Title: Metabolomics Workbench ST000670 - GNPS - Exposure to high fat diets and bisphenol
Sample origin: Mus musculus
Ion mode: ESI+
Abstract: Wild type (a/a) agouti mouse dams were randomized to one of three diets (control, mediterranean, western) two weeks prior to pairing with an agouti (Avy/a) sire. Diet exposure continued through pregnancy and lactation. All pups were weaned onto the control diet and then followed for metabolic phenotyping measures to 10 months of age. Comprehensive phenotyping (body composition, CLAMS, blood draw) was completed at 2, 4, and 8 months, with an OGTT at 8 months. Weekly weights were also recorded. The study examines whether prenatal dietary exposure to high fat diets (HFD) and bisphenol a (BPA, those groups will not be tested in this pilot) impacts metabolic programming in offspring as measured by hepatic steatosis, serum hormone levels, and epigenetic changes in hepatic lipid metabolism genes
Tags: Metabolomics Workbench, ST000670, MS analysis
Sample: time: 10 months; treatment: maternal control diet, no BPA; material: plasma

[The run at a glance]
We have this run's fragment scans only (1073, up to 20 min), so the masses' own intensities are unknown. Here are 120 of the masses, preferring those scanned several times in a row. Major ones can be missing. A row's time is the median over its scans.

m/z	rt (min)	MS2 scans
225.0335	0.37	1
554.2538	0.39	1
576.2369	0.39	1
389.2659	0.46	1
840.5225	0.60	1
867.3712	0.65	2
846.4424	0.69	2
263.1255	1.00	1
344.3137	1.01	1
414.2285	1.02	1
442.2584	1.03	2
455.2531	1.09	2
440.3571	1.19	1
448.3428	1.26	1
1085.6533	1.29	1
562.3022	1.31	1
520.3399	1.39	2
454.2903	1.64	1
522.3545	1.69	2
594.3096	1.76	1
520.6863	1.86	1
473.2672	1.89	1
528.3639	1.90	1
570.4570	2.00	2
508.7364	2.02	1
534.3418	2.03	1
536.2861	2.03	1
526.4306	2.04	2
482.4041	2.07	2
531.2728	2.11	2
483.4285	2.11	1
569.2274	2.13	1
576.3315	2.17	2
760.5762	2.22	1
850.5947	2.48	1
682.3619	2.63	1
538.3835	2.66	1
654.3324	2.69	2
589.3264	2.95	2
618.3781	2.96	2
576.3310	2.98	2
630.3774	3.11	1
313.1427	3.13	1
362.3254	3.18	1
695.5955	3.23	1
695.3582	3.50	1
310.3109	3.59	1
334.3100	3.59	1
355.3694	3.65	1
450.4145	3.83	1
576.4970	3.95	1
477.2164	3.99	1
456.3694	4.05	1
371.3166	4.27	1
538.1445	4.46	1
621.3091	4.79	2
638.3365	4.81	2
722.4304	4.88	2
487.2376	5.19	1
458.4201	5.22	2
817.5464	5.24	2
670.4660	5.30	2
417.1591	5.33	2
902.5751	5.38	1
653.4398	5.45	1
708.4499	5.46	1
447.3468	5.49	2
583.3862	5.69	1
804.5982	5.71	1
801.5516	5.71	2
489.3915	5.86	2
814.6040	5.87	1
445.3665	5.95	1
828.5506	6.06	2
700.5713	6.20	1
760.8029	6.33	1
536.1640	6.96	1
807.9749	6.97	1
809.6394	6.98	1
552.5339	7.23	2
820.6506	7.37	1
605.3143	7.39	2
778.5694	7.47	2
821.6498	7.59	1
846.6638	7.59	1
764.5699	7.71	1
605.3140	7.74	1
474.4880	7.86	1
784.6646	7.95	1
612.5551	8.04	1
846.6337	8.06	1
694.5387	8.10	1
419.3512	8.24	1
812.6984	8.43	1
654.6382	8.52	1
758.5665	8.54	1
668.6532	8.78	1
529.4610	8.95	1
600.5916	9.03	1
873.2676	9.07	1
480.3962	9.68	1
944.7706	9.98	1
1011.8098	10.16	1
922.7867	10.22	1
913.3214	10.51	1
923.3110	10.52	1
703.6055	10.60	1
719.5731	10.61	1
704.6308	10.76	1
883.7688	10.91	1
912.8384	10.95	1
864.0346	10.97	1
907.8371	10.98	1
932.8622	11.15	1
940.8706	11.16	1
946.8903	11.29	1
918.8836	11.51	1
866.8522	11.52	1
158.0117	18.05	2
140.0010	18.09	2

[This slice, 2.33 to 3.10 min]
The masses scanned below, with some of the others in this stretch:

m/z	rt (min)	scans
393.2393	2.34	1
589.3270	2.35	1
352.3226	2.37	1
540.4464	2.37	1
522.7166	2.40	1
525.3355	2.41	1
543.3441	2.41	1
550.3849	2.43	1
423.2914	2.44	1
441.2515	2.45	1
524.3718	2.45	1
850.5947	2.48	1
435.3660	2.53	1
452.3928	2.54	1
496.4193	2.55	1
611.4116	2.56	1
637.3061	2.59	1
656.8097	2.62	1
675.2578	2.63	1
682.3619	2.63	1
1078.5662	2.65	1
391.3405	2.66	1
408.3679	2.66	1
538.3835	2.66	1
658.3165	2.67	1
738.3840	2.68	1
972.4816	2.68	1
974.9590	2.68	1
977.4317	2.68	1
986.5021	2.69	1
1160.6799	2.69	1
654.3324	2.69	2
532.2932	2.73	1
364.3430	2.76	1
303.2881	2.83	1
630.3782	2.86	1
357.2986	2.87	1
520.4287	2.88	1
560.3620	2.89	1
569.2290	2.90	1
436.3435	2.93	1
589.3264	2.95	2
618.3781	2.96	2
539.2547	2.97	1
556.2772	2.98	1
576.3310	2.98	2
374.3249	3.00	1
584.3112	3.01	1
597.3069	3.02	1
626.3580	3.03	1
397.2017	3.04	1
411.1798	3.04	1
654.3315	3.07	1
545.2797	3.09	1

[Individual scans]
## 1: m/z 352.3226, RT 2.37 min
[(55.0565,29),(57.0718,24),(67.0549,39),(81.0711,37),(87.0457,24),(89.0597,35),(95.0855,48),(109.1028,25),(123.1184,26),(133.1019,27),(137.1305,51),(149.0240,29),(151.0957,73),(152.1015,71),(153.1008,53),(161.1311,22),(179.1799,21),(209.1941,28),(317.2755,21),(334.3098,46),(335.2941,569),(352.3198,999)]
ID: Best ion formula, uncertain: C22H42NO2+.
Assigned peaks:
- m/z 67.0549 C5H7+
- m/z 95.0855 C7H11+
- m/z 133.1019 C10H13+
- m/z 334.3098 C22H40NO+ loss of H2O
- m/z 335.2941 C22H39O2+ loss of NH3
- m/z 352.3198 precursor

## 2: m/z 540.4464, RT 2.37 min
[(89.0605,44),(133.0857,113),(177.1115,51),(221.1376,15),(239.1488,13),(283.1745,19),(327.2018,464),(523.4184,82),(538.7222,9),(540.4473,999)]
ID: C28H62NO8+; most likely C28H58O8 as [M+NH4]+. No structure assigned.
Ranked candidates for C28H58O8 [M+NH4]+:
- CCCCCCCCCCCCCCOCCOCCOCCOCCOCCOCCOCCO (0.26)
- CCCCCCCCCCCCC(C)OCCOCCOCCOCCOCCOCCOCCO (in silico) (0.06)
- something else (0.68)
Assigned peaks:
- m/z 283.1745 C12H27O7+
- m/z 327.2018 C14H31O8+
- m/z 523.4184 C28H59O8+ loss of NH3
- m/z 540.4473 precursor

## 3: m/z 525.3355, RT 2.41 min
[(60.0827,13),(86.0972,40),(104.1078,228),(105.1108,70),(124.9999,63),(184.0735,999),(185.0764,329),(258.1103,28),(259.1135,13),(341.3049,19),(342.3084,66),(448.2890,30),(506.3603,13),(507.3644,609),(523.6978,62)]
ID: Likely the lipid PC 17:0 (C25H50NO8P, [M+H]+). What was isolated is the M+1 isotope of that ion.

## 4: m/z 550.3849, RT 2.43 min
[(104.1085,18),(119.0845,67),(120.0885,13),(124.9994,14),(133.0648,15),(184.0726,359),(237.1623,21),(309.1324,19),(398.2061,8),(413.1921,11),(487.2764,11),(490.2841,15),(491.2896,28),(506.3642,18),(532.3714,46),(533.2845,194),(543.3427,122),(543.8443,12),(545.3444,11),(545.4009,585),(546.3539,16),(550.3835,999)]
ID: Best ion formula, uncertain: C28H57NO7P+.

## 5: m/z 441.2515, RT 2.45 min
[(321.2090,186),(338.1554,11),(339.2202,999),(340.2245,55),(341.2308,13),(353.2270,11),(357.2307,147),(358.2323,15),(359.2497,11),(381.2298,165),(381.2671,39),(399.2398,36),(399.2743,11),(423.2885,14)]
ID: Candidate ion formulas, none certain: C20H43O6P2+ 0.26. Losses from the precursor: C2H4O2 to 381.2298.

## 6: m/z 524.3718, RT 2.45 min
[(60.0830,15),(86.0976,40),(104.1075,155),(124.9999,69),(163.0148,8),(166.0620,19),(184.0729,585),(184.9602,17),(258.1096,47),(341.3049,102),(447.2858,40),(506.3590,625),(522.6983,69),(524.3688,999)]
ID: [M+H]+ of LPC 18:0, C26H54NO7P (rule-based lipid annotation).
Assigned peaks:
- m/z 104.1075 C5H14NO+
- m/z 124.9999 C2H6O4P+
- m/z 184.0729 C5H15NO4P+
- m/z 258.1096 C8H21NO6P+
- m/z 341.3049 C21H41O3+
- m/z 447.2858 C23H44O6P+
- m/z 506.3590 C26H53NO6P+ loss of H2O
- m/z 524.3688 precursor

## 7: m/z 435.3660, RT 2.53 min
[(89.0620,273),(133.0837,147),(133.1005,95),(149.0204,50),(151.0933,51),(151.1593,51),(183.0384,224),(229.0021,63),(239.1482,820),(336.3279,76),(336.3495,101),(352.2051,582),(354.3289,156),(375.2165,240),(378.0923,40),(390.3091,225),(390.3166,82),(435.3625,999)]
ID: Losses from the precursor: C2H7N to 390.3091. Low-mass fragments fit 133.1005 C10H13+.

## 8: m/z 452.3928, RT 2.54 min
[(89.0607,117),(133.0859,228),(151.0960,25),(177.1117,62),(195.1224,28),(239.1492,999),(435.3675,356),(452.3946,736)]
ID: C24H54NO6+; most likely C24H50O6 as [M+NH4]+. No structure assigned. Likely class: Organooxygen compounds.
Ranked candidates for C24H50O6 [M+NH4]+:
- CCCCCCCCCCCCCCOCCOCCOCCOCCOCCO (0.43)
- CCCCCCCCCCCCC(C)OCCOCCOCCOCCOCCO (in silico) (0.05)
- something else (0.52)
Assigned peaks:
- m/z 239.1492 C10H23O6+
- m/z 435.3675 C24H51O6+ loss of NH3
- m/z 452.3946 precursor

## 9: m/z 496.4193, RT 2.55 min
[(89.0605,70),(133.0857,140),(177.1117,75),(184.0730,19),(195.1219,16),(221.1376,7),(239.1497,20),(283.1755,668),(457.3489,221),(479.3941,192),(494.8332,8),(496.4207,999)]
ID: C26H58NO7+; most likely C26H54O7 as [M+NH4]+. No structure assigned. Likely class: Organooxygen compounds.
Assigned peaks:
- m/z 283.1755 C12H27O7+
- m/z 479.3941 C26H55O7+ loss of NH3
- m/z 496.4207 precursor

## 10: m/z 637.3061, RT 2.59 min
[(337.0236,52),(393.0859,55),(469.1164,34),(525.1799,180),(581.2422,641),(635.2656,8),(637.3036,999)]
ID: Best ion formula, uncertain: C33H51O8P2+. Another ion of the same compound would help confirm this.
Assigned peaks:
- m/z 337.0236 C11H15O8P2+
- m/z 393.0859 C15H23O8P2+
- m/z 469.1164 C21H27O8P2+
- m/z 525.1799 C25H35O8P2+
- m/z 581.2422 C29H43O8P2+ loss of C4H8
- m/z 637.3036 precursor

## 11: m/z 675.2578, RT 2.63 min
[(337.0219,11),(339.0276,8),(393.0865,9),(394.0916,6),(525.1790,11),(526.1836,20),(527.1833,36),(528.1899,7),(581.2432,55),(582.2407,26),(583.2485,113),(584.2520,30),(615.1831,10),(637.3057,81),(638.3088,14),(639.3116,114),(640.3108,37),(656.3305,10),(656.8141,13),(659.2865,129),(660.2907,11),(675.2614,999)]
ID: Best ion formula, uncertain: C33H50KO8P2+.

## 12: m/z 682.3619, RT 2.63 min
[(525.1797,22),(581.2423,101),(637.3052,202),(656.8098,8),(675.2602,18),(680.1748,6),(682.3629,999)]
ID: Candidate ion formulas, none certain: C31H56NO15+ 0.15. Losses from the precursor: C2H7N to 637.3052.

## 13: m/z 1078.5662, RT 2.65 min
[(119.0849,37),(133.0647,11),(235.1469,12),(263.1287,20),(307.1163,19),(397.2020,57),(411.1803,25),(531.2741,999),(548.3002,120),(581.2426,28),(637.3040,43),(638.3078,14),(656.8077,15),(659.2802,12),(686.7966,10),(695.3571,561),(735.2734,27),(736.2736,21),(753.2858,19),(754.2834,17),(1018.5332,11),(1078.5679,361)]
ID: Best ion formula, uncertain: C66H80NO12+. Another ion of the same compound would help confirm this. Much of the strong signal is not assigned to this ion.

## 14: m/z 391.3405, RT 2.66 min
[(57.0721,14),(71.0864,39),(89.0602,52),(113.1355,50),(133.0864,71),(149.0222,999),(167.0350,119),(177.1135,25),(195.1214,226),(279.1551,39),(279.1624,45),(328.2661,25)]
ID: Best ion formula, uncertain: C22H47O5+. A better scan would help confirm this.

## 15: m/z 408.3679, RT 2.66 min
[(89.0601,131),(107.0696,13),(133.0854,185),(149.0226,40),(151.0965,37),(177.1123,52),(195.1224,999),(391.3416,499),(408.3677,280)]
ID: Tentatively 2-[2-[2-(2-tetradecoxyethoxy)ethoxy]ethoxy]ethanol, CCCCCCCCCCCCCCOCCOCCOCCOCCO or a related isomer (C22H46O5, [M+NH4]+). Likely class: Organooxygen compounds.
Assigned peaks:
- m/z 195.1224 C8H19O5+
- m/z 391.3416 C22H47O5+ loss of NH3
- m/z 408.3677 precursor

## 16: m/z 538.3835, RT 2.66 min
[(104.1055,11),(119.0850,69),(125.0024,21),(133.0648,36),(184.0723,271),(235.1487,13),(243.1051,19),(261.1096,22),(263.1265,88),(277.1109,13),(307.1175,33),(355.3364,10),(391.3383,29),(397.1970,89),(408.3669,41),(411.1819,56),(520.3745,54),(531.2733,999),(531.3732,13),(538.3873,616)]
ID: Ion formula C27H57NO7P+; adduct and structure open. Much of the strong signal is not assigned to this ion.

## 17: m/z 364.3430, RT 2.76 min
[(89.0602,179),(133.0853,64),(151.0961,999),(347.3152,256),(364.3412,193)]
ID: [M+NH4]+ of C20H42O4; probably 2-[2-(2-tetradecoxyethoxy)ethoxy]ethanol, CCCCCCCCCCCCCCOCCOCCOCCO or a near isomer. Likely class: Organooxygen compounds.
Assigned peaks:
- m/z 151.0961 C6H15O4+
- m/z 347.3152 C20H43O4+ loss of NH3
- m/z 364.3412 precursor

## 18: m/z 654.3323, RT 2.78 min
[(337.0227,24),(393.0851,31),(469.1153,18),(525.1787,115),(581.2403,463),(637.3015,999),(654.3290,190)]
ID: Tentatively CC(C)(C)c1ccc(OP2(=O)OCC3(CO2)COP(=O)(Oc2ccc(C(C)(C)C)cc2C(C)(C)C)OC3)c(C(C)(C)C)c1 (C33H50O8P2, [M+NH4]+).
Ranked candidates for C33H50O8P2 [M+NH4]+:
- CC(C)(C)c1ccc(OP2(=O)OCC3(CO2)COP(=O)(Oc2ccc(C(C)(C)C)cc2C(C)(C)C)OC3)c(C(C)(C)C)c1 (0.63)
- something else (0.37)
Assigned peaks:
- m/z 525.1787 C25H35O8P2+
- m/z 581.2403 C29H43O8P2+ loss of C4H11N
- m/z 637.3015 C33H51O8P2+ loss of NH3
- m/z 654.3290 precursor

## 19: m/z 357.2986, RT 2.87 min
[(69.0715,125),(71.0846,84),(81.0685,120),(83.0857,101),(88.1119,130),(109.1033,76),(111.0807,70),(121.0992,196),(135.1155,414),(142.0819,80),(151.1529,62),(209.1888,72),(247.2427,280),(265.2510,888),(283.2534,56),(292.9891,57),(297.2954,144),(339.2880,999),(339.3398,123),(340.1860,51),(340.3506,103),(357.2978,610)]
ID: C21H41O4+; most likely C21H40O4 as [M+H]+. No structure assigned. A better scan would help confirm this.
Assigned peaks:
- m/z 71.0846 C5H11+
- m/z 83.0857 C6H11+
- m/z 111.0807 C7H11O+
- m/z 209.1888 C14H25O+
- m/z 247.2427 C18H31+
- m/z 265.2510 C18H33O+ loss of C3H8O3
- m/z 339.2880 C21H39O3+ loss of H2O
- m/z 357.2978 precursor

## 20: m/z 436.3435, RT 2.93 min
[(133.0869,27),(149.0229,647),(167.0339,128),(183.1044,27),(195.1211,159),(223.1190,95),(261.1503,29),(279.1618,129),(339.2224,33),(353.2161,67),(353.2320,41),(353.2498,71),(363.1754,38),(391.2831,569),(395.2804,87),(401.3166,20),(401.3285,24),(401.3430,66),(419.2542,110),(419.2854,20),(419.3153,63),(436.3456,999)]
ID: C26H46NO4+; most likely C26H42O4 as [M+NH4]+. No structure assigned. A better scan would help confirm this.
Assigned peaks:
- m/z 149.0229 C8H5O3+
- m/z 167.0339 C8H7O4+
- m/z 223.1190 C12H17NO3+•
- m/z 391.2831 C24H39O4+ loss of C2H7N
- m/z 419.3153 C26H43O4+ loss of NH3
- m/z 436.3456 precursor

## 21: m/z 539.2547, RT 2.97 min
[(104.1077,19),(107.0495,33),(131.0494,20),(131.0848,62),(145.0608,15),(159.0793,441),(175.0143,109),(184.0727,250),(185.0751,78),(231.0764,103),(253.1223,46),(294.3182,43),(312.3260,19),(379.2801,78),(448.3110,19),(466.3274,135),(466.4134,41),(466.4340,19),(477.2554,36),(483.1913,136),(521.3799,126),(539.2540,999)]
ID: Losses from the precursor: C4H8 to 483.1913. Low-mass fragments fit 131.0848 C10H11+, 107.0495 C7H7O+.

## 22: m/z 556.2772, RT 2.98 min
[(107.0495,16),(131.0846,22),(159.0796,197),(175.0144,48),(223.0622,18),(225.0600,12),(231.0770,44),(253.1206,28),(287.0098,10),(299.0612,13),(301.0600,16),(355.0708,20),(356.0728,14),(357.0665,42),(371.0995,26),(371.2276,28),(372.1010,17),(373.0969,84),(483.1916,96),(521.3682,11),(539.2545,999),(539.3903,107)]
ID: Candidate ion formulas, none certain: C31H37F3N3O3+ 0.13; C33H38N3O5+ 0.10.

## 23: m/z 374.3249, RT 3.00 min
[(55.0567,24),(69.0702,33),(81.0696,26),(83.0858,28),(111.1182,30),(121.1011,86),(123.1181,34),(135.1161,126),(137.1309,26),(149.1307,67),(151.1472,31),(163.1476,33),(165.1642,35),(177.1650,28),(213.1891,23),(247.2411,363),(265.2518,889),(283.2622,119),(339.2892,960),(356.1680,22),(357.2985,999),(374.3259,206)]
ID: [M+NH4]+ of MG 18:1, C21H40O4.
Assigned peaks:
- m/z 121.1011 C9H13+
- m/z 135.1161 C10H15+
- m/z 247.2411 C18H31+
- m/z 265.2518 C18H33O+
- m/z 283.2622 C18H35O2+ loss of C3H9NO2
- m/z 339.2892 C21H39O3+ loss of H2O + NH3
- m/z 357.2985 C21H41O4+ loss of NH3
- m/z 374.3259 precursor

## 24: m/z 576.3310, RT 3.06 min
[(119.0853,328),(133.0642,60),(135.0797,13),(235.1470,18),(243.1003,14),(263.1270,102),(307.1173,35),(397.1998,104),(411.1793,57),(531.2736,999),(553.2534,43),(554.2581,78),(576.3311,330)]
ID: Candidate ion formulas, none certain: C35H46NO6+ 0.24; C28H51NO9P+ 0.22. Losses from the precursor: C2H7N to 531.2736. Low-mass fragments fit 119.0853 C9H11+.

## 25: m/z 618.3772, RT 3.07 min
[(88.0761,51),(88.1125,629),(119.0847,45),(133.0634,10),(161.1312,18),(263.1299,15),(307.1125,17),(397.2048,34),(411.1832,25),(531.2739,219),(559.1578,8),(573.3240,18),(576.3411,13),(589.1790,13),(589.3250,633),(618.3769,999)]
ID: Low-mass fragments fit 88.1125 C5H14N+, 88.0761 C4H10NO+.

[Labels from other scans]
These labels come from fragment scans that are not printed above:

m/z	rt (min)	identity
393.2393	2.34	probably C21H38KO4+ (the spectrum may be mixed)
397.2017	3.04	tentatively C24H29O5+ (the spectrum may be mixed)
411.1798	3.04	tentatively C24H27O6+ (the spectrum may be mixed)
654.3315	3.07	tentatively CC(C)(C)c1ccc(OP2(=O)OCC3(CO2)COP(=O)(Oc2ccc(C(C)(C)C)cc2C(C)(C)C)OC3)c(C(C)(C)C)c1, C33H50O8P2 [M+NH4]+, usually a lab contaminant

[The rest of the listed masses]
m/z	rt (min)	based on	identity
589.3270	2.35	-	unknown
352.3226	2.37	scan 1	tentatively C22H42NO2+
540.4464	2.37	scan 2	probably C28H58O8 [M+NH4]+, in a PEG-type series, so probably a contaminant
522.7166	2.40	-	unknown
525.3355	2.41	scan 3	perhaps an isotope peak of C25H51NO8P+
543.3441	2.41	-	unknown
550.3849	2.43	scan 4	tentatively C28H57NO7P+
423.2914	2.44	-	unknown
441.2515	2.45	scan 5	unknown
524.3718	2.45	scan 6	LPC 18:0, C26H54NO7P [M+H]+
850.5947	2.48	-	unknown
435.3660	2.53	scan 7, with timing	probably [M+H]+ of the molecule that gives 452.3928 (C24H50O6), in a PEG-type series, so probably a contaminant
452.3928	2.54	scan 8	probably C24H50O6 [M+NH4]+, in a PEG-type series, so probably a contaminant
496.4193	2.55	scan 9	probably C26H54O7 [M+NH4]+, in a PEG-type series, so probably a contaminant
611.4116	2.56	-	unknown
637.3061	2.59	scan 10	tentatively C33H51O8P2+
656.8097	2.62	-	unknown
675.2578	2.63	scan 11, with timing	probably [M+K]+ of the molecule that gives 654.3324 (C33H50O8P2), usually a lab contaminant
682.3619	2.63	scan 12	unknown
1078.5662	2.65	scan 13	tentatively C66H80NO12+ (the spectrum may be mixed)
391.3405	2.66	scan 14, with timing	probably [M+H]+ of the molecule that gives 408.3679 (C22H46O5), usually a lab contaminant
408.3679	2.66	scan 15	tentatively 2-[2-[2-(2-tetradecoxyethoxy)ethoxy]ethoxy]ethanol or an isomer, C22H46O5 [M+NH4]+, usually a lab contaminant
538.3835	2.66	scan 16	probably C27H57NO7P+ (the spectrum may be mixed)
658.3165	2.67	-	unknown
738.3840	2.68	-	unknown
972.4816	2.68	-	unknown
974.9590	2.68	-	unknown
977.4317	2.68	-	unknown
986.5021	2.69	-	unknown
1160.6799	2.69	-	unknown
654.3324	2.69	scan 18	tentatively CC(C)(C)c1ccc(OP2(=O)OCC3(CO2)COP(=O)(Oc2ccc(C(C)(C)C)cc2C(C)(C)C)OC3)c(C(C)(C)C)c1, C33H50O8P2 [M+NH4]+, usually a lab contaminant
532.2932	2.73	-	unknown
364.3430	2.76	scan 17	likely 2-[2-(2-tetradecoxyethoxy)ethoxy]ethanol or an isomer, C20H42O4 [M+NH4]+, usually a lab contaminant
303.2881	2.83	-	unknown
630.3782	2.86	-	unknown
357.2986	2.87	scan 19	probably C21H40O4 [M+H]+
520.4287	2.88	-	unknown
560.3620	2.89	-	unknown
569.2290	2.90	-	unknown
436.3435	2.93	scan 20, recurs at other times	probably C26H42O4 [M+NH4]+ (perhaps background, or a peak's tail)
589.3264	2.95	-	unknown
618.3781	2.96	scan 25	unknown
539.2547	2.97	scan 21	unknown
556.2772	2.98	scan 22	unknown
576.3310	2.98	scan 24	unknown
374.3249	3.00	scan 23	MG 18:1, C21H40O4 [M+NH4]+
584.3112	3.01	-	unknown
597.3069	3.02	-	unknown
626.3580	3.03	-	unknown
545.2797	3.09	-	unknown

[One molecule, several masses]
- At 2.54 min, 2 masses probably come from one molecule, C24H50O6, in a PEG-type series, so probably a contaminant: 452.3928 [M+NH4]+ and 435.3660 [M+H]+.
- At 2.66 min, 2 masses probably come from one molecule, tentatively 2-[2-[2-(2-tetradecoxyethoxy)ethoxy]ethoxy]ethanol or an isomer (C22H46O5), usually a lab contaminant: 408.3679 [M+NH4]+ and 391.3405 [M+H]+.
- At 2.69 min, 2 masses probably come from one molecule, tentatively CC(C)(C)c1ccc(OP2(=O)OCC3(CO2)COP(=O)(Oc2ccc(C(C)(C)C)cc2C(C)(C)C)OC3)c(C(C)(C)C)c1 (C33H50O8P2), usually a lab contaminant: 654.3324 [M+NH4]+ and 675.2578 [M+K]+.